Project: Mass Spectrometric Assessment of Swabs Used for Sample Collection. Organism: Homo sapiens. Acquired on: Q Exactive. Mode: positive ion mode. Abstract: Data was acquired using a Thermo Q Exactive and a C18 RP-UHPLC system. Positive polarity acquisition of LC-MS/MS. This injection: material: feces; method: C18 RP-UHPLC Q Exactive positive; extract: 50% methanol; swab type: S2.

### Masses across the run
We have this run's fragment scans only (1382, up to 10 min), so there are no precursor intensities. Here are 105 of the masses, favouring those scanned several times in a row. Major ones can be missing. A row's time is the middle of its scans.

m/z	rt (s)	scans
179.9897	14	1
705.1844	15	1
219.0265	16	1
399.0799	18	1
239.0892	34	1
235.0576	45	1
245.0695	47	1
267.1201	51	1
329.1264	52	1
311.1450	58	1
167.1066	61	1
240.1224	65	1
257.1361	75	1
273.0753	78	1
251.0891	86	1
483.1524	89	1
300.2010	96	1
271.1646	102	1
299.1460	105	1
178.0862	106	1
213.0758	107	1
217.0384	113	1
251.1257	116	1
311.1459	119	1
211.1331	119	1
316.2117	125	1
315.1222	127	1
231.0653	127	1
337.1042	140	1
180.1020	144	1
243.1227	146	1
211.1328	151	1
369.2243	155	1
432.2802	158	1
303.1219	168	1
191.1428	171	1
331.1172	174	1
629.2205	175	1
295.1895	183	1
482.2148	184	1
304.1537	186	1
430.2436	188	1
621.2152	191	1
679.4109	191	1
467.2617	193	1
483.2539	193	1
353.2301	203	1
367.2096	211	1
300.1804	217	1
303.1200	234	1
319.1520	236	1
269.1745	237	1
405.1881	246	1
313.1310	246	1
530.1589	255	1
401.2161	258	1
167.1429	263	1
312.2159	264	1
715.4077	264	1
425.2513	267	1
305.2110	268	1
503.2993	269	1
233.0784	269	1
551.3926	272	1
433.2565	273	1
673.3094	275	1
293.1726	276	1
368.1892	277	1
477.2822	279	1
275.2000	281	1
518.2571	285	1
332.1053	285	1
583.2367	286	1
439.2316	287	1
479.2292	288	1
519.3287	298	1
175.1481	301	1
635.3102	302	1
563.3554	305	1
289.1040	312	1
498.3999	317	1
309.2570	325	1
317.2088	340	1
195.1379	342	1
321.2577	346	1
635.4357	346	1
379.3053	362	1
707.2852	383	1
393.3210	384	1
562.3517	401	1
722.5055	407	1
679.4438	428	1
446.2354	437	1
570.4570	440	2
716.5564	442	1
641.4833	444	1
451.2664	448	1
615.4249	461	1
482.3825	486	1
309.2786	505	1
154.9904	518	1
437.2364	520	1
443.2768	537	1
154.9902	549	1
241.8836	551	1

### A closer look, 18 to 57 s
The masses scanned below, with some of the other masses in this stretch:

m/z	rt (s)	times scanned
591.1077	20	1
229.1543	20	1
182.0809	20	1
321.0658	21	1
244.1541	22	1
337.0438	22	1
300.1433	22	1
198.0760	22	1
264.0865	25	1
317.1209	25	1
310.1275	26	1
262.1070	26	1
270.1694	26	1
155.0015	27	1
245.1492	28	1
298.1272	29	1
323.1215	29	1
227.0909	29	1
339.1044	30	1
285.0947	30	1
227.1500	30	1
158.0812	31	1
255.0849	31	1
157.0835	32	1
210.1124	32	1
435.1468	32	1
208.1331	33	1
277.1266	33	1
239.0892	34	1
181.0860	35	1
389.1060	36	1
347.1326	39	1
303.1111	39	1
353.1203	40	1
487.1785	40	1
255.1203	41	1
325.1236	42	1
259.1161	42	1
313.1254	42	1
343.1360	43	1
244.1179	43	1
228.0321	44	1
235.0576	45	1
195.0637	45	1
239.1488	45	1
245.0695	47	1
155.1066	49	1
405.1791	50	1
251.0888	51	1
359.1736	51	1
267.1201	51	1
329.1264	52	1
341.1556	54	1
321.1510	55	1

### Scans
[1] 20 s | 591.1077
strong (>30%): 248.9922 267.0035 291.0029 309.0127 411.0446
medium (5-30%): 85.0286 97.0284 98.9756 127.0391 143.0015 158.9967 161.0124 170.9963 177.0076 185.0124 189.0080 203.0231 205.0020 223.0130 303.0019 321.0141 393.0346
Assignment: Precursor loses C6H12O6 to 411.0446, C12H20O10 to 267.0035. Small ions: 127.0391 C6H7O3+, 97.0284 C5H5O2+, 85.0286 C4H5O2+. Tentative formulas, best first: C15H30N4NaO15P2+ 0.09. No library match.

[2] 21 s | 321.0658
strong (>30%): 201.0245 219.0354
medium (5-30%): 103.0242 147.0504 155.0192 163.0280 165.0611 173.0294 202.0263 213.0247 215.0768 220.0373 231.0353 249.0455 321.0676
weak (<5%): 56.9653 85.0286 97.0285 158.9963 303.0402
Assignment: Reads as metal adduct ion. Estimated probability 0.57.

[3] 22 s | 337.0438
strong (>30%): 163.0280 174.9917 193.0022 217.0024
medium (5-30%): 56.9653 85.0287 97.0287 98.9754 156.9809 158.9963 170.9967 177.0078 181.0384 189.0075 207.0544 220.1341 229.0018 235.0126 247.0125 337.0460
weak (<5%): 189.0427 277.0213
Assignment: Reads as metal adduct ion. Estimated probability 0.56.

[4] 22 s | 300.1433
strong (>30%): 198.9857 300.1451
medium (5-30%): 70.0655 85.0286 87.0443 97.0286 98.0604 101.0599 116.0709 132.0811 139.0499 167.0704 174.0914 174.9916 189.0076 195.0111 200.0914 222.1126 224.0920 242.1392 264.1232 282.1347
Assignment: Best ion formula, uncertain: C14H22NO6+. This spectrum alone may not be enough to confirm it. Estimated probability 0.59.
Fragment ions:
  70.0655: C4H8N+
  85.0286: C4H5O2+
  87.0443: C4H7O2+
  97.0286: C5H5O2+
  98.0604: C5H8NO+
  101.0599: C5H9O2+ (loss of C9H13NO4)
  116.0709: C5H10NO2+ (loss of C9H12O4)
  132.0811: C9H10N+ (loss of C5H12O6)
  167.0704: C9H11O3+ (loss of C5H11NO3)
  174.0914: C11H12NO+
  200.0914: C9H14NO4+ (loss of C5H8O2)
  222.1126: C12H16NO3+ (loss of C2H6O3)
  224.0920: C11H14NO4+ (loss of C3H8O2)
  242.1392: C12H20NO4+ (loss of C2H2O2)
  264.1232: C14H18NO4+ (loss of 2 H2O)
  282.1347: C14H20NO5+ (loss of H2O)
  300.1451: precursor

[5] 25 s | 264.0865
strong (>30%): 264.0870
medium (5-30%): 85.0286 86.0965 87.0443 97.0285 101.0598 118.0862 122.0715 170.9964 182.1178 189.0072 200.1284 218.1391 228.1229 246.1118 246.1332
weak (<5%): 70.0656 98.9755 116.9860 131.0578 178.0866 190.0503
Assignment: Precursor loses C3H2O3 to 178.0866. Small ions: 122.0715 C6H8N3+, 101.0598 C5H9O2+, 97.0285 C5H5O2+, 87.0443 C4H7O2+, 85.0286 C4H5O2+, 70.0656 C4H8N+. Commonly read as 70.0656 (proline immonium), though other structures fit. No formula scored well. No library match.

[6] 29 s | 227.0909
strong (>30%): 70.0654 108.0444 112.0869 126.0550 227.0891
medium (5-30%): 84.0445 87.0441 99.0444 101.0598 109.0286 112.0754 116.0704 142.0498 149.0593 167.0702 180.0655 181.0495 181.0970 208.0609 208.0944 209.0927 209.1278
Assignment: Precursor loses C2H6O to 181.0495, C2H4O2 to 167.0702. Small ions: 116.0704 C5H10NO2+, 112.0869 C5H10N3+, 109.0286 C6H5O2+, 108.0444 C6H6NO+, 101.0598 C5H9O2+, 99.0444 C5H7O2+, 87.0441 C4H7O2+, 84.0445 C4H6NO+, 70.0654 C4H8N+. Commonly read as 70.0654 (proline immonium), though other structures fit. No formula scored well. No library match.

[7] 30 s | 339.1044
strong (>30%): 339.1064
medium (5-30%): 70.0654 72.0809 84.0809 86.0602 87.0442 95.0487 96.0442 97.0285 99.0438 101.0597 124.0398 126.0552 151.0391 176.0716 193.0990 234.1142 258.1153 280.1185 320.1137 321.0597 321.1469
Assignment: Small ions: 126.0552 C6H8NO2+, 124.0398 C6H6NO2+, 101.0597 C5H9O2+, 97.0285 C5H5O2+, 87.0442 C4H7O2+, 86.0602 C4H8NO+, 84.0809 C5H10N+, 72.0809 C4H10N+, 70.0654 C4H8N+. Commonly read as 84.0809 (lysine or pipecolate immonium), 70.0654 (proline immonium), though other structures fit. No formula scored well. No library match.

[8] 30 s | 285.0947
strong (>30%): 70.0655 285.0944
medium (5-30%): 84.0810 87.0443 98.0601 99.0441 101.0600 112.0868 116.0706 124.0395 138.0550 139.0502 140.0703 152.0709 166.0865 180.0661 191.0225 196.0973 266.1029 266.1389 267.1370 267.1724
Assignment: Small ions: 152.0709 C8H10NO2+, 139.0502 C6H7N2O2+, 138.0550 C7H8NO2+, 124.0395 C6H6NO2+, 116.0706 C5H10NO2+, 112.0868 C5H10N3+, 101.0600 C5H9O2+, 99.0441 C5H7O2+, 98.0601 C5H8NO+, 87.0443 C4H7O2+, 84.0810 C5H10N+, 70.0655 C4H8N+. Commonly read as 84.0810 (lysine or pipecolate immonium), 70.0655 (proline immonium), though other structures fit. No formula scored well. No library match.

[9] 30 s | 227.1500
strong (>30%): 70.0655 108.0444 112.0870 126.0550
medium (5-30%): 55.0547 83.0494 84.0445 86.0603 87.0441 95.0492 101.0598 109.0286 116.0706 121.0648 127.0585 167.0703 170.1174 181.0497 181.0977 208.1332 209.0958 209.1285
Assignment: Best ion formula, uncertain: C10H19N4O2+. Estimated probability 0.51.
Fragment ions:
  55.0547: C4H7+ (loss of C6H12N4O2)
  70.0655: C4H8N+ (loss of C6H11N3O2)
  83.0494: C5H7O+ (loss of C5H12N4O)
  84.0445: C4H6NO+ (loss of C6H13N3O)
  86.0603: C4H8NO+ (loss of C6H11N3O)
  87.0441: C4H7O2+ (loss of C6H12N4)
  95.0492: C6H7O+ (loss of C4H12N4O)
  101.0598: C5H9O2+ (loss of C5H10N4)
  108.0444: C6H6NO+ (loss of C4H13N3O)
  109.0286: C6H5O2+ (loss of C4H14N4)
  112.0870: C5H10N3+ (loss of C5H9NO2)
  116.0706: C5H10NO2+ (loss of C5H9N3)
  121.0648: C8H9O+ (loss of C2H10N4O)
  126.0550: C6H8NO2+ (loss of C4H11N3)
  170.1174: C9H16NO2+ (loss of CH3N3)
  181.0977: C9H13N2O2+ (loss of CH6N2)

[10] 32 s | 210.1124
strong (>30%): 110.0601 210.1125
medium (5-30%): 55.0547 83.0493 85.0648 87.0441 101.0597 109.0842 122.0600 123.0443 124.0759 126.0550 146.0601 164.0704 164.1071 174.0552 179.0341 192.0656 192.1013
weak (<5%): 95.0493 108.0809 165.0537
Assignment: Ion C11H16NO3+, likely [M+H]+ of C11H15NO3; structure open. Estimated probability 0.72.
Fragment ions:
  55.0547: C4H7+ (loss of C7H9NO3)
  83.0493: C5H7O+ (loss of C6H9NO2)
  85.0648: C5H9O+ (loss of C6H7NO2)
  87.0441: C4H7O2+ (loss of C7H9NO)
  95.0493: C6H7O+ (loss of C5H9NO2)
  101.0597: C5H9O2+ (loss of C6H7NO)
  108.0809: C7H10N+ (loss of C4H6O3)
  110.0601: C6H8NO+ (loss of C5H8O2)
  122.0600: C7H8NO+ (loss of C4H8O2)
  123.0443: C7H7O2+ (loss of C4H9NO)
  124.0759: C7H10NO+ (loss of C4H6O2)
  126.0550: C6H8NO2+ (loss of C5H8O)
  146.0601: C9H8NO+
  164.0704: C9H10NO2+ (loss of C2H6O)
  164.1071: C10H14NO+ (loss of CH2O2)
  192.1013: C11H14NO2+ (loss of H2O)
  210.1125: precursor

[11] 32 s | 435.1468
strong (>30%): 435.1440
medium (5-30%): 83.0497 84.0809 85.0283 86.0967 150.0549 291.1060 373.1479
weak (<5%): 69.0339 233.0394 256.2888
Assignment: Small ions: 86.0967 C5H12N+, 85.0283 C4H5O2+, 84.0809 C5H10N+, 83.0497 C5H7O+, 69.0339 C4H5O+. Commonly read as 86.0967 (leucine or isoleucine immonium), 84.0809 (lysine or pipecolate immonium), though other structures fit. No formula scored well. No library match.

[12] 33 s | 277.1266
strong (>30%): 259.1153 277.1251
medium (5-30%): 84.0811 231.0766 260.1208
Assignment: Best ion formula, uncertain: C10H22NaO7+. A better scan would help confirm this. Estimated probability 0.70.
Fragment ions:
  259.1153: C10H20NaO6+ (loss of H2O)
  277.1251: precursor

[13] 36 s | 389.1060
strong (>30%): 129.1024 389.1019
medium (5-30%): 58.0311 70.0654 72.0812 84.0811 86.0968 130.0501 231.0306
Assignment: Small ions: 130.0501 C5H8NO3+, 129.1024 C6H13N2O+, 86.0968 C5H12N+, 84.0811 C5H10N+, 72.0812 C4H10N+, 70.0654 C4H8N+. Commonly read as 86.0968 (leucine or isoleucine immonium), 84.0811 (lysine or pipecolate immonium), 70.0654 (proline immonium), though other structures fit. No formula scored well. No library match.

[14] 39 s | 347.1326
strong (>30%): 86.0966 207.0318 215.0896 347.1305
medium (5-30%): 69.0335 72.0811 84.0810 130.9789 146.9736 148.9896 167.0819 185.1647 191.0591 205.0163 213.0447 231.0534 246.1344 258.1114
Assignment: Small ions: 167.0819 C8H11N2O2+, 86.0966 C5H12N+, 84.0810 C5H10N+, 72.0811 C4H10N+, 69.0335 C4H5O+. Commonly read as 86.0966 (leucine or isoleucine immonium), 84.0810 (lysine or pipecolate immonium), though other structures fit. No formula scored well. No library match.

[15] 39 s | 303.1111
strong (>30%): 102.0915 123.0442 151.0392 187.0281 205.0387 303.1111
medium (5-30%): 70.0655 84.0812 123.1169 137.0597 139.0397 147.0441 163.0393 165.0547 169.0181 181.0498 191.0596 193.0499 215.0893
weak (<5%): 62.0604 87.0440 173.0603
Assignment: Small ions: 139.0397 C7H7O3+, 123.1169 C9H15+, 123.0442 C7H7O2+, 102.0915 C5H12NO+, 84.0812 C5H10N+, 70.0655 C4H8N+. No formula scored well. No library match.

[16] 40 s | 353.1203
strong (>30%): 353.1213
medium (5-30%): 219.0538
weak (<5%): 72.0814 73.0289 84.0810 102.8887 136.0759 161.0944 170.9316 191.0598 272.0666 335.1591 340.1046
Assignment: Small ions: 136.0759 C8H10NO+, 84.0810 C5H10N+, 73.0289 C3H5O2+, 72.0814 C4H10N+. Commonly read as 136.0759 (tyrosine immonium), 84.0810 (lysine or pipecolate immonium), though other structures fit. No formula scored well. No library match.

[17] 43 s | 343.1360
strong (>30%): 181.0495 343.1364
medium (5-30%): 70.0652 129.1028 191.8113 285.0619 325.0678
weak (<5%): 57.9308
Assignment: Small ions: 129.1028 C6H13N2O+, 70.0652 C4H8N+. Commonly read as 70.0652 (proline immonium), though other structures fit. No formula scored well. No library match.

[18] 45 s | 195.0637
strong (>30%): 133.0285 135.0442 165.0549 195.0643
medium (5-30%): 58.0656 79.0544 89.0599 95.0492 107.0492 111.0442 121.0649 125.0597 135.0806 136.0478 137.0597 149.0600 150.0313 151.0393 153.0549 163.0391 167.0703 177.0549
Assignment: Small ions: 153.0549 C8H9O3+, 135.0806 C9H11O+, 125.0597 C7H9O2+, 121.0649 C8H9O+, 111.0442 C6H7O2+, 107.0492 C7H7O+, 95.0492 C6H7O+, 89.0599 C4H9O2+, 79.0544 C6H7+, 58.0656 C3H8N+. No formula scored well. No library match.

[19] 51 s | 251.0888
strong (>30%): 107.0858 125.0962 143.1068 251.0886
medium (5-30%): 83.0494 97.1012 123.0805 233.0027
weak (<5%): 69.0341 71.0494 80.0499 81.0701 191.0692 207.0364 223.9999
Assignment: Best ion formula, uncertain: C11H16NaO5+. Another ion of the same compound would help confirm this. Estimated probability 0.68.
Fragment ions:
  83.0494: C5H7O+ (loss of C6H9NaO4)
  97.1012: C7H13+ (loss of C4H3NaO5)
  107.0858: C8H11+ (loss of C3H5NaO5)
  123.0805: C8H11O+ (loss of C3H5NaO4)
  125.0962: C8H13O+ (loss of C3H3NaO4)
  143.1068: C8H15O2+ (loss of C3HNaO3)
  251.0886: precursor

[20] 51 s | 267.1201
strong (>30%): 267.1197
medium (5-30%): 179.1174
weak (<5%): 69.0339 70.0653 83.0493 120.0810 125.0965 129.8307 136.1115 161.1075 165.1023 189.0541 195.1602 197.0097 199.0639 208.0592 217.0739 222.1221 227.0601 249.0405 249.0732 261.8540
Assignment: Small ions: 165.1023 C9H13N2O+, 161.1075 C10H13N2+, 125.0965 C8H13O+, 120.0810 C8H10N+, 83.0493 C5H7O+, 70.0653 C4H8N+, 69.0339 C4H5O+. Commonly read as 120.0810 (phenylalanine immonium), 70.0653 (proline immonium), though other structures fit. No formula scored well. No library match.

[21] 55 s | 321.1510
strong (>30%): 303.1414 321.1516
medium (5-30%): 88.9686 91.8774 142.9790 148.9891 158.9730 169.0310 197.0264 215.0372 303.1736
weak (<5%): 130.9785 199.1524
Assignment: Best ion formula, uncertain: C12H26NaO8+. A better scan would help confirm this. Estimated probability 0.77.
Fragment ions:
  303.1414: C12H24NaO7+ (loss of H2O)
  321.1516: precursor

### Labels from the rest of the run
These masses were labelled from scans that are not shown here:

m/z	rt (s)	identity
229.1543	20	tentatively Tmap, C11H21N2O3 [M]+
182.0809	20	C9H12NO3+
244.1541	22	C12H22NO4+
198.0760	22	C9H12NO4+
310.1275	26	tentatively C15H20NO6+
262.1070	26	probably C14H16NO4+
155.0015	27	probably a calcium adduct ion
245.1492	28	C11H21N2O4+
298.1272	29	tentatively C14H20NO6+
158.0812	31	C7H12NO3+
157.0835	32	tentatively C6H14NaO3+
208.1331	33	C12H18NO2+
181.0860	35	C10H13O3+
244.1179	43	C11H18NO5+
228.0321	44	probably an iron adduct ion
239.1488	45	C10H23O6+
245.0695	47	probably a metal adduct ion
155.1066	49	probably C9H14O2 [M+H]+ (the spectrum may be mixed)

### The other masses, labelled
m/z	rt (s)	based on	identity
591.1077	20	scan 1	unassigned
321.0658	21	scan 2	probably a metal adduct ion
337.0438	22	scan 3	probably a metal adduct ion
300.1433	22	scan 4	tentatively C14H22NO6+
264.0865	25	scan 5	unassigned
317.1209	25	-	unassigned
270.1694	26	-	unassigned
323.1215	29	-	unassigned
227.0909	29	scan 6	unassigned
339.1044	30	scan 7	unassigned
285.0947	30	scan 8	unassigned
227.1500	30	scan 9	tentatively C10H19N4O2+
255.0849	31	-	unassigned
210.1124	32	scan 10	probably C11H15NO3 [M+H]+
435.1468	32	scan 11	unassigned
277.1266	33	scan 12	tentatively C10H22NaO7+
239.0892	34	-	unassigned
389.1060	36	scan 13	unassigned
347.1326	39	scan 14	unassigned
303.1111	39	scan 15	unassigned
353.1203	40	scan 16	unassigned
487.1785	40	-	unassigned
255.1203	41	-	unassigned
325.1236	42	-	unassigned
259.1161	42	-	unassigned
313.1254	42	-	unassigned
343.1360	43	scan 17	unassigned
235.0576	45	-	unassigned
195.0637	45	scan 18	unassigned
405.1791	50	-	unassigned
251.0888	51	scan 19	tentatively C11H16NaO5+
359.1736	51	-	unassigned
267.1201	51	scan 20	unassigned
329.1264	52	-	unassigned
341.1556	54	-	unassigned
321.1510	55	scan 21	tentatively C12H26NaO8+